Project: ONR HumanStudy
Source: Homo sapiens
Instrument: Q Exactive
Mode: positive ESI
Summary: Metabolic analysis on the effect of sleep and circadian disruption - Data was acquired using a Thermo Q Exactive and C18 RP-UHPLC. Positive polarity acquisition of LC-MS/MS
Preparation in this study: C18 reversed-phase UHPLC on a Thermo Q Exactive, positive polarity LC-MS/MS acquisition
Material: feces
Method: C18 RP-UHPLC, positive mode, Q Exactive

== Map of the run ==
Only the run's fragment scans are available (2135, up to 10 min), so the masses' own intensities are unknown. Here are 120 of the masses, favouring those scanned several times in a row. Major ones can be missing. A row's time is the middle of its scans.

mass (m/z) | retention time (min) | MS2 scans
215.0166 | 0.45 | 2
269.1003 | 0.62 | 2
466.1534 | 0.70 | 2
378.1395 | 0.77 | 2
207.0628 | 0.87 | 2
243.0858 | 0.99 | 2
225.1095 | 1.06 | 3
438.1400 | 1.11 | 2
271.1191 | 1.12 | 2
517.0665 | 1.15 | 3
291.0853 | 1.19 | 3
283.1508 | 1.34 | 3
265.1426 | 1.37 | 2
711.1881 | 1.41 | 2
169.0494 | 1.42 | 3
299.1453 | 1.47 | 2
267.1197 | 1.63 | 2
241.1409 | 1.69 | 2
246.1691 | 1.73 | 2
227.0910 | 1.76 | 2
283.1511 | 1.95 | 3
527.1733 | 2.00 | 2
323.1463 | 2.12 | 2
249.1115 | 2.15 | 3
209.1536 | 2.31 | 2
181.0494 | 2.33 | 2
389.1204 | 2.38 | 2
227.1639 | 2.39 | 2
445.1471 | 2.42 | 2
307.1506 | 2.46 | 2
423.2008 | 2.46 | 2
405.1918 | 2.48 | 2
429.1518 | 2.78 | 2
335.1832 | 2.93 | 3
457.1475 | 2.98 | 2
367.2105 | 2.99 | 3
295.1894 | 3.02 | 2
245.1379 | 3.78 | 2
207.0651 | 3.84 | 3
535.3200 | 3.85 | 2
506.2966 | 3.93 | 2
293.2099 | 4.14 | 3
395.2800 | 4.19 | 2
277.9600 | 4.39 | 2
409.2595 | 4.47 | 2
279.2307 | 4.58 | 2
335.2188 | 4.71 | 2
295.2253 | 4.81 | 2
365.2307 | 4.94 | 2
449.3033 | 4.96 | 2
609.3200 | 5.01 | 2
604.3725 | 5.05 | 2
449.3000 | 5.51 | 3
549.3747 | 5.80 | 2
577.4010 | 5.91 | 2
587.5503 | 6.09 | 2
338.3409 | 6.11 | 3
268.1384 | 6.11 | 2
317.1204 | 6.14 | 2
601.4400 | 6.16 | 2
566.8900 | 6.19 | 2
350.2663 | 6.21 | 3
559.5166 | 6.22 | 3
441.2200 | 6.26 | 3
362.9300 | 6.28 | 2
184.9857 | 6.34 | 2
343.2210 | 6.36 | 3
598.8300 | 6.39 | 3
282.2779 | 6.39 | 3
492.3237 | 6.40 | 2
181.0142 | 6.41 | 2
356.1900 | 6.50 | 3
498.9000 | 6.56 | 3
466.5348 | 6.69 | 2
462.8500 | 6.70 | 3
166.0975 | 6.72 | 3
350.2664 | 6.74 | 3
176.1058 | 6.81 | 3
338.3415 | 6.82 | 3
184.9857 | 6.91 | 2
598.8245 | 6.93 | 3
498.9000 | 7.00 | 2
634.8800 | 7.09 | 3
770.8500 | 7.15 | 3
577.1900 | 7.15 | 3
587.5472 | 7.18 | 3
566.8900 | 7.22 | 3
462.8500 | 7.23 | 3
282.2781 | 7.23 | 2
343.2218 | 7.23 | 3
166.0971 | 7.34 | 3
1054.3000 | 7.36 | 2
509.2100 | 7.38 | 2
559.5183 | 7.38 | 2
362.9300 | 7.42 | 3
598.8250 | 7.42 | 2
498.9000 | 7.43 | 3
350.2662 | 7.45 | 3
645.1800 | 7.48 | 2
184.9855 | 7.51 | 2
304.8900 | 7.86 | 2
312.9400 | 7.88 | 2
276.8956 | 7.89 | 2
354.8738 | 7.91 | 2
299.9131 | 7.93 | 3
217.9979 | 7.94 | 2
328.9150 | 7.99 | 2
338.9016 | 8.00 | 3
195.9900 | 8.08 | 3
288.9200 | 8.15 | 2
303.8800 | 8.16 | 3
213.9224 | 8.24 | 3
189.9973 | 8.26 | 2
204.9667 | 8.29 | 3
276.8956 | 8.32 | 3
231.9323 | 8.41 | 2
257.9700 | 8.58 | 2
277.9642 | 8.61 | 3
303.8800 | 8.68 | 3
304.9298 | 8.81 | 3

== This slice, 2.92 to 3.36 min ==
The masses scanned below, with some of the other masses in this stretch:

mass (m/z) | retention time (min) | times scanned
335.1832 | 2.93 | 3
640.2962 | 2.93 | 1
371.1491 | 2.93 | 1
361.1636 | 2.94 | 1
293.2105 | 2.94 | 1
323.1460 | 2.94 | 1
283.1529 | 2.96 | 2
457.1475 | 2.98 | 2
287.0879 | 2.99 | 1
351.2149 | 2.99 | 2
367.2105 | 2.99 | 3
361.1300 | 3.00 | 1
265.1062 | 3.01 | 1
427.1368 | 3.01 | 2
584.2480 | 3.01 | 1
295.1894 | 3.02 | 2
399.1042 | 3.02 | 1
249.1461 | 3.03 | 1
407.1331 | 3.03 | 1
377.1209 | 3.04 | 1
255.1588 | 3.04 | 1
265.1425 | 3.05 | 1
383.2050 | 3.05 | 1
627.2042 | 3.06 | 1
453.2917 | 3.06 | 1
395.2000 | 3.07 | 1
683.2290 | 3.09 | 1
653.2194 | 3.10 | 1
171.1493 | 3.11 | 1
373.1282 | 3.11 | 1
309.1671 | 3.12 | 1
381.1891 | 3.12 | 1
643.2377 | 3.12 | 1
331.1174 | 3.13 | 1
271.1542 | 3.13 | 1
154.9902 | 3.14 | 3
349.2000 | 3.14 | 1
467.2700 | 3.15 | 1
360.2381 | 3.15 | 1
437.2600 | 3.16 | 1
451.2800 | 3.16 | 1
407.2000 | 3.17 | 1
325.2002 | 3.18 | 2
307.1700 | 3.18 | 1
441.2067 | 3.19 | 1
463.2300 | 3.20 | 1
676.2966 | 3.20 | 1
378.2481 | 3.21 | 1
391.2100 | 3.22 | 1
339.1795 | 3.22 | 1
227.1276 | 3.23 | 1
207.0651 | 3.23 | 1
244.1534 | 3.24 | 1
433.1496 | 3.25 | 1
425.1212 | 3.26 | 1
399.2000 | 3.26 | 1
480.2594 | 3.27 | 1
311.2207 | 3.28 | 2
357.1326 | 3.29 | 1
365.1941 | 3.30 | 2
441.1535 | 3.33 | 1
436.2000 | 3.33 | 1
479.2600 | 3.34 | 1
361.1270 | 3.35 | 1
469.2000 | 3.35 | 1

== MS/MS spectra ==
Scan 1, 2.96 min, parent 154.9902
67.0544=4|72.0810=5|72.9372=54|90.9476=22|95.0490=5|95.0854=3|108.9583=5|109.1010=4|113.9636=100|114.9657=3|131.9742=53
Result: Likely inorganic or metal-containing ion.

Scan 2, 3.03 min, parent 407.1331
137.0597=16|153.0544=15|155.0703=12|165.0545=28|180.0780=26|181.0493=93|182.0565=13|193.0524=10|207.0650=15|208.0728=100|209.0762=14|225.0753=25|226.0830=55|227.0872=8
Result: C20H23O9+; most likely C20H22O9 as [M+H]+. No structure assigned.
Assigned peaks: 137.0597 = C8H9O2+; 153.0544 = C8H9O3+; 155.0703 = C8H11O3+; 165.0545 = C9H9O3+; 181.0493 = C9H9O4+; 207.0650 = C11H11O4+; 225.0753 = C11H13O5+
Possible structures for C20H22O9 [M+H]+ (probability): 13% COc1cc(C(=O)C(CO)Oc2c(OC)cc(C=O)cc2OC)cc(OC)c1O (in silico); 87% none of these

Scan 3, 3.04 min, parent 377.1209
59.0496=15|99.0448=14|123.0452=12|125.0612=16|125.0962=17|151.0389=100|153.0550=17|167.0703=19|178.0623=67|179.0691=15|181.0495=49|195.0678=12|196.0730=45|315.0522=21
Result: C19H21O8+; most likely C19H20O8 as [M+H]+. No structure assigned.
Assigned peaks: 59.0496 = C3H7O+; 99.0448 = C5H7O2+; 123.0452 = C7H7O2+; 125.0962 = C8H13O+; 151.0389 = C8H7O3+; 153.0550 = C8H9O3+; 167.0703 = C9H11O3+; 179.0691 = C10H11O3+; 181.0495 = C9H9O4+; 315.0522 = C16H11O7+

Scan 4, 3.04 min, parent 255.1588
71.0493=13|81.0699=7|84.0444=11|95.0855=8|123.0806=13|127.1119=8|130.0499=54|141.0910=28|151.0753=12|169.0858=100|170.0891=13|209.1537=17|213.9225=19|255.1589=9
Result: The ion is C14H23O4+. A better scan would help confirm this.
Assigned peaks: 71.0493 = C4H7O+; 81.0699 = C6H9+; 95.0855 = C7H11+; 123.0806 = C8H11O+; 127.1119 = C8H15O+; 141.0910 = C8H13O2+; 151.0753 = C9H11O2+; 169.0858 = C9H13O3+ (loss of C5H10O); 209.1537 = C13H21O2+ (loss of CH2O2); 255.1589 = precursor

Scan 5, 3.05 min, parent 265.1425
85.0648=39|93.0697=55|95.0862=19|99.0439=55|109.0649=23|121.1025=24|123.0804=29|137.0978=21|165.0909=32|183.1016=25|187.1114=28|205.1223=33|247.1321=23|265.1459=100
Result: The ion is C15H21O4+.
Assigned peaks: 85.0648 = C5H9O+; 93.0697 = C7H9+; 95.0862 = C7H11+; 99.0439 = C5H7O2+; 109.0649 = C7H9O+; 121.1025 = C9H13+; 123.0804 = C8H11O+; 165.0909 = C10H13O2+; 183.1016 = C10H15O3+ (loss of C5H6O); 187.1114 = C13H15O+ (loss of C2H6O3); 205.1223 = C13H17O2+ (loss of C2H4O2); 247.1321 = C15H19O3+ (loss of H2O); 265.1459 = precursor

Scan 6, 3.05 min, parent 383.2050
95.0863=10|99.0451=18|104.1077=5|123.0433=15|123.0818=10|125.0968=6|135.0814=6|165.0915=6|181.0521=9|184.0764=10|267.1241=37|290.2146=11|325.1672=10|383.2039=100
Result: Tentative composition C20H31O7+. A better scan would help confirm this.
Assigned peaks: 95.0863 = C7H11+; 99.0451 = C5H7O2+; 123.0433 = C7H7O2+; 123.0818 = C8H11O+; 125.0968 = C8H13O+; 135.0814 = C9H11O+; 165.0915 = C10H13O2+; 267.1241 = C14H19O5+; 325.1672 = C17H25O6+ (loss of C3H6O); 383.2039 = precursor

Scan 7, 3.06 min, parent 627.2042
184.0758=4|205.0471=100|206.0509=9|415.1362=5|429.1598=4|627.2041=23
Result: C30H36NaO13+; most likely C30H36O13 as [M+Na]+. No structure assigned. Another ion of the same compound would help confirm this.
Assigned peaks: 205.0471 = C9H10NaO4+; 627.2041 = precursor

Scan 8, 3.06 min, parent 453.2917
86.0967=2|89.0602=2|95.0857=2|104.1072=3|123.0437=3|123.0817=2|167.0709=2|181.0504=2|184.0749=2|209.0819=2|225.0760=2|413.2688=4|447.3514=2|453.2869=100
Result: Low-mass fragments fit 123.0817 C8H11O+, 104.1072 C5H14NO+, 95.0857 C7H11+, 89.0602 C4H9O2+, 86.0967 C5H12N+.

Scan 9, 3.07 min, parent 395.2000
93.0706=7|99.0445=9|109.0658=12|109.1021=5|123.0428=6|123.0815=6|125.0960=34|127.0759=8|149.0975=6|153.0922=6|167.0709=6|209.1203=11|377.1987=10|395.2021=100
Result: Low-mass fragments fit 153.0922 C9H13O2+, 123.0815 C8H11O+, 109.1021 C8H13+, 109.0658 C7H9O+, 93.0706 C7H9+.

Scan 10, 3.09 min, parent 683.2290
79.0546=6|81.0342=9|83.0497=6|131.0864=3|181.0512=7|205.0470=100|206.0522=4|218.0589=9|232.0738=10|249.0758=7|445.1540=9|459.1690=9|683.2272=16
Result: C33H40NaO14+; most likely C33H40O14 as [M+Na]+. No structure assigned. Another ion of the same compound would help confirm this.
Assigned peaks: 79.0546 = C6H7+; 81.0342 = C5H5O+; 83.0497 = C5H7O+; 205.0470 = C9H10NaO4+; 249.0758 = C13H13O5+; 683.2272 = precursor

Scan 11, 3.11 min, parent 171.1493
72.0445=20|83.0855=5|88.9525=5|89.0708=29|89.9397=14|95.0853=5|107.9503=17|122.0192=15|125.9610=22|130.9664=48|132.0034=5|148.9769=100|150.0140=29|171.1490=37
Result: Tentative composition C9H19N2O+. Much of the strong signal is not assigned to this ion.

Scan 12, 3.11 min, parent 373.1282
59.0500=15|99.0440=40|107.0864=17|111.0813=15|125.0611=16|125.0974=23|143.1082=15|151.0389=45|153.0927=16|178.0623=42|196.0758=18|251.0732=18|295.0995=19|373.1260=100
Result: Tentative composition C20H21O7+. A better scan would help confirm this.
Assigned peaks: 59.0500 = C3H7O+; 99.0440 = C5H7O2+; 107.0864 = C8H11+; 111.0813 = C7H11O+; 125.0611 = C7H9O2+; 125.0974 = C8H13O+; 151.0389 = C8H7O3+; 373.1260 = precursor

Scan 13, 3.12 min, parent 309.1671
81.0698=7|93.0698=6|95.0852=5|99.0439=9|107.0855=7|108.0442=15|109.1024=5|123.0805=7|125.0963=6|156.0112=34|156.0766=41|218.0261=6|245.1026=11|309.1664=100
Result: Low-mass fragments fit 109.1024 C8H13+, 107.0855 C8H11+, 93.0698 C7H9+, 81.0698 C6H9+.

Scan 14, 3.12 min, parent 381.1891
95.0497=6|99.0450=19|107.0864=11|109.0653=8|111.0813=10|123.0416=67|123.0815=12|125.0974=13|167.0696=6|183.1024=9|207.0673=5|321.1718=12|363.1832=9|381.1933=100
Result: Ranked ion formulas (unconfirmed): C18H30NaO7+ 0.12. Low-mass fragments fit 125.0974 C8H13O+, 123.0815 C8H11O+, 111.0813 C7H11O+, 107.0864 C8H11+, 99.0450 C5H7O2+.

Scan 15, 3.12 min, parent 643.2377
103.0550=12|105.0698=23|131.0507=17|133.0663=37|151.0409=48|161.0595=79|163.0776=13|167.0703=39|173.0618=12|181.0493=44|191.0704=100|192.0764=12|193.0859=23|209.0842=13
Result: C33H39O13+; most likely C33H38O13 as [M+H]+. No structure assigned.
Assigned peaks: 103.0550 = C8H7+; 105.0698 = C8H9+; 161.0595 = C10H9O2+; 167.0703 = C9H11O3+; 181.0493 = C9H9O4+; 191.0704 = C11H11O3+; 193.0859 = C11H13O3+

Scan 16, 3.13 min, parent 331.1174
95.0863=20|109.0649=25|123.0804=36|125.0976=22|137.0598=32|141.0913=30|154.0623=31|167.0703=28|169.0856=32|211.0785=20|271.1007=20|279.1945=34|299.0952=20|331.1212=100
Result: Low-mass fragments fit 95.0863 C7H11+.

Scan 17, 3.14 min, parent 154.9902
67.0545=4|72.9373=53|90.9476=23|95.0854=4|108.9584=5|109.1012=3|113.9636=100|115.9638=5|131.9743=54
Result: Likely inorganic or metal-containing ion.

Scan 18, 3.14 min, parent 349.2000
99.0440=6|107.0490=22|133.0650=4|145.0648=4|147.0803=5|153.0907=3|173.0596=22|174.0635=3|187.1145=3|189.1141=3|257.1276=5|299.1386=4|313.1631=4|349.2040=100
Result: The ion is C20H29O5+. A better scan would help confirm this.
Assigned peaks: 99.0440 = C5H7O2+; 107.0490 = C7H7O+; 133.0650 = C9H9O+; 145.0648 = C10H9O+; 147.0803 = C10H11O+; 153.0907 = C9H13O2+; 173.0596 = C11H9O2+; 349.2040 = precursor

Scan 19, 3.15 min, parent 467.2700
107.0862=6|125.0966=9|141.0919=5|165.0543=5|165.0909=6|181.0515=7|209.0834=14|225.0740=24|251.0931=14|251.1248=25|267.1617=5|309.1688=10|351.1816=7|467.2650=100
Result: Low-mass fragments fit 141.0919 C8H13O2+, 107.0862 C8H11+.

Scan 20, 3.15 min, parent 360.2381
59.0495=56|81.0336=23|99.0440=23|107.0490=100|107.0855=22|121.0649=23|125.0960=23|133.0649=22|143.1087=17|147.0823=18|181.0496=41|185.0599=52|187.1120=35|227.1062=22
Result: Tentative composition C18H34NO6+.
Assigned peaks: 59.0495 = C3H7O+; 81.0336 = C5H5O+; 99.0440 = C5H7O2+; 107.0490 = C7H7O+; 107.0855 = C8H11+; 121.0649 = C8H9O+; 125.0960 = C8H13O+; 133.0649 = C9H9O+; 181.0496 = C9H9O4+; 185.0599 = C12H9O2+; 187.1120 = C13H15O+

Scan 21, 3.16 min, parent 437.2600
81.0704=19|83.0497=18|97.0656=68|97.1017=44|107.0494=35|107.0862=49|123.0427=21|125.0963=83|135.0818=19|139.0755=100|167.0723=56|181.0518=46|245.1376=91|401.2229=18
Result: Low-mass fragments fit 107.0862 C8H11+, 97.1017 C7H13+, 97.0656 C6H9O+, 81.0704 C6H9+.

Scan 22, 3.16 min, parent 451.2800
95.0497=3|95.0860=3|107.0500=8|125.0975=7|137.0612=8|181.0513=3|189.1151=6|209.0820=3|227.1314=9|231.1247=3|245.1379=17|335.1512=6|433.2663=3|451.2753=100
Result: Low-mass fragments fit 107.0500 C7H7O+, 95.0860 C7H11+.

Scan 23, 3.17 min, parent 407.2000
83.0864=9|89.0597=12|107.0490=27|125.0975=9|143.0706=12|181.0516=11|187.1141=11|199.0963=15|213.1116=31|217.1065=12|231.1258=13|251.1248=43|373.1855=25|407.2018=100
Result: Tentative composition C20H32NaO7+. A better scan would help confirm this.
Assigned peaks: 83.0864 = C6H11+; 89.0597 = C4H9O2+; 107.0490 = C7H7O+; 143.0706 = C7H11O3+; 199.0963 = C10H15O4+; 213.1116 = C11H17O4+; 217.1065 = C10H17O5+; 251.1248 = C12H20NaO4+; 407.2018 = precursor

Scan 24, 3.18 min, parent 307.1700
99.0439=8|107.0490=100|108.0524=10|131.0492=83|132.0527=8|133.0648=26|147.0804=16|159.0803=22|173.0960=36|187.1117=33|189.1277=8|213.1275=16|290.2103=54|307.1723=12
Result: The ion is C21H23O2+.
Assigned peaks: 99.0439 = C5H7O2+; 107.0490 = C7H7O+; 131.0492 = C9H7O+; 133.0648 = C9H9O+; 147.0804 = C10H11O+; 159.0803 = C11H11O+; 173.0960 = C12H13O+; 187.1117 = C13H15O+; 189.1277 = C13H17O+; 213.1275 = C15H17O+ (loss of C6H6O); 307.1723 = precursor

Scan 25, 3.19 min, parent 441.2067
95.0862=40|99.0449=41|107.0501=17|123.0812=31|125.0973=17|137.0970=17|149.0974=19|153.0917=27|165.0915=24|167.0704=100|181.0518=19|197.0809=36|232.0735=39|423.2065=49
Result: Low-mass fragments fit 137.0970 C9H13O+, 125.0973 C8H13O+, 107.0501 C7H7O+, 99.0449 C5H7O2+, 95.0862 C7H11+.

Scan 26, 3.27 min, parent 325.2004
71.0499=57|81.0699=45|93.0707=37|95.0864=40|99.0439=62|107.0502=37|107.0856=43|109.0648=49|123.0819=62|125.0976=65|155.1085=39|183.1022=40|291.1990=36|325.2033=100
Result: The ion is C18H29O5+.

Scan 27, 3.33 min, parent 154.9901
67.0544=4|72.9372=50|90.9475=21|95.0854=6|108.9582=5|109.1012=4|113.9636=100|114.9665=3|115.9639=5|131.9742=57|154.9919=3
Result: Likely inorganic or metal-containing ion.

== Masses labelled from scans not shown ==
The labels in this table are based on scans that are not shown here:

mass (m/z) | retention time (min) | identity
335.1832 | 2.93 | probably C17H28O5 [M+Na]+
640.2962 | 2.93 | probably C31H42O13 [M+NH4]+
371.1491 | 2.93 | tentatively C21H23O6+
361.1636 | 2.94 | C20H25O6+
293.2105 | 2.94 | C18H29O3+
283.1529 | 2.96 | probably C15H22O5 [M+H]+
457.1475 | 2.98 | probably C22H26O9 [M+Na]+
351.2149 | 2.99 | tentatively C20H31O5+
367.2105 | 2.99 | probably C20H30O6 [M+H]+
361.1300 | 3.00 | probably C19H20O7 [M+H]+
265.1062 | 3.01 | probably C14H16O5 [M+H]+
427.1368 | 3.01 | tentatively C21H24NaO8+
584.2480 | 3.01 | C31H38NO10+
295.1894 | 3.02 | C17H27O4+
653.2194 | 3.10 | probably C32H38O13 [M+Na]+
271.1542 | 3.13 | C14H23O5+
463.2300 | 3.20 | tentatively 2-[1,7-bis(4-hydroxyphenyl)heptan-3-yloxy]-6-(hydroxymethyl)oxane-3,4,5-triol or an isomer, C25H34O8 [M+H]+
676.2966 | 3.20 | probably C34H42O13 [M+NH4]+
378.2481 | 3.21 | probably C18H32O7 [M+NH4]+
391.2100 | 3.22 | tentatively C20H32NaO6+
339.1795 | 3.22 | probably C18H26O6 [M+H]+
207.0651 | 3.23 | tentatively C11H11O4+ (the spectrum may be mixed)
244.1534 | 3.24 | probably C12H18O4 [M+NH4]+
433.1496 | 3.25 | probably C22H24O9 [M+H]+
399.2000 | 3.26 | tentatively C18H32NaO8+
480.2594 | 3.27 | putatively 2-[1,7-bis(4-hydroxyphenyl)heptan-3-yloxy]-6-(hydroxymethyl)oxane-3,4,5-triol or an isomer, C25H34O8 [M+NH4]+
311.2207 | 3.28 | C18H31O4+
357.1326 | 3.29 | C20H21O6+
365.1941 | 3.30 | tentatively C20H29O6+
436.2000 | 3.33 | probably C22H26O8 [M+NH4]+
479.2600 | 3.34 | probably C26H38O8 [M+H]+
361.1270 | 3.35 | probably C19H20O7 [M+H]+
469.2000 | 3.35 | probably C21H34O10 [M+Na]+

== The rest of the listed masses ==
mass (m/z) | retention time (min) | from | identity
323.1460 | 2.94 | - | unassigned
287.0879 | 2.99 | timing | probably [M+Na]+ of the molecule that gives 265.1062 (C14H16O5)
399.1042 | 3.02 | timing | probably [M+Na]+ of the molecule that gives 377.1209 (C19H20O8)
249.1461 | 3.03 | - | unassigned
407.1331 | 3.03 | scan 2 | probably C20H22O9 [M+H]+
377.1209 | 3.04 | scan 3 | probably C19H20O8 [M+H]+
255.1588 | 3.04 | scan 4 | probably C14H23O4+
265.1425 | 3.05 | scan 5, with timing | probably [M+H-H2O]+ of the molecule that gives 283.1529 (C15H22O5)
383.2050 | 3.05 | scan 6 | tentatively C20H31O7+
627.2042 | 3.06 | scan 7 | probably C30H36O13 [M+Na]+
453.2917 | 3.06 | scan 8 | unassigned
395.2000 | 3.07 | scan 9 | unassigned
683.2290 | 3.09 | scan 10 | probably C33H40O14 [M+Na]+
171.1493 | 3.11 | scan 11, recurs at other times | tentatively C9H19N2O+ (the spectrum may be mixed) (perhaps background, or a peak's tail)
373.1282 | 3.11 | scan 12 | tentatively C20H21O7+
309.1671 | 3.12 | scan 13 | unassigned
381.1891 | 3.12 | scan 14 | unassigned
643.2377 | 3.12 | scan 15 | probably C33H38O13 [M+H]+
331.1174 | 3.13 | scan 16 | unassigned
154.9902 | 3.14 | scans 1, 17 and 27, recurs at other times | probably an inorganic or metal-containing ion (perhaps background, or a peak's tail)
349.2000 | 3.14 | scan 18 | probably C20H29O5+
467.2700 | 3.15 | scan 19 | unassigned
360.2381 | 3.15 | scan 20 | tentatively C18H34NO6+
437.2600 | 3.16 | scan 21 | unassigned
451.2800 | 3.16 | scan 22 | unassigned
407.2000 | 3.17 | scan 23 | tentatively C20H32NaO7+
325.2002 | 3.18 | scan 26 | probably C18H29O5+
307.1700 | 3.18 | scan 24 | C21H23O2+
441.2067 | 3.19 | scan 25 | unassigned
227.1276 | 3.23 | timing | probably [M+H]+ of the molecule that gives 244.1534 (C12H18O4)
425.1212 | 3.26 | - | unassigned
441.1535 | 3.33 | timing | probably [M+Na]+ of the molecule that gives 436.2000 (C22H26O8)

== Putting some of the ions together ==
- At 2.96 min, 2 masses probably come from one molecule, C15H22O5: 283.1529 [M+H]+ and 265.1425 [M+H-H2O]+.
- At 3.01 min, 2 masses probably come from one molecule, C14H16O5: 265.1062 [M+H]+ and 287.0879 [M+Na]+.
- At 3.04 min, 2 masses probably come from one molecule, C19H20O8: 377.1209 [M+H]+ and 399.1042 [M+Na]+.
- At 3.24 min, 2 masses probably come from one molecule, C12H18O4: 244.1534 [M+NH4]+ and 227.1276 [M+H]+.
- At 3.33 min, 2 masses probably come from one molecule, C22H26O8: 436.2000 [M+NH4]+ and 441.1535 [M+Na]+.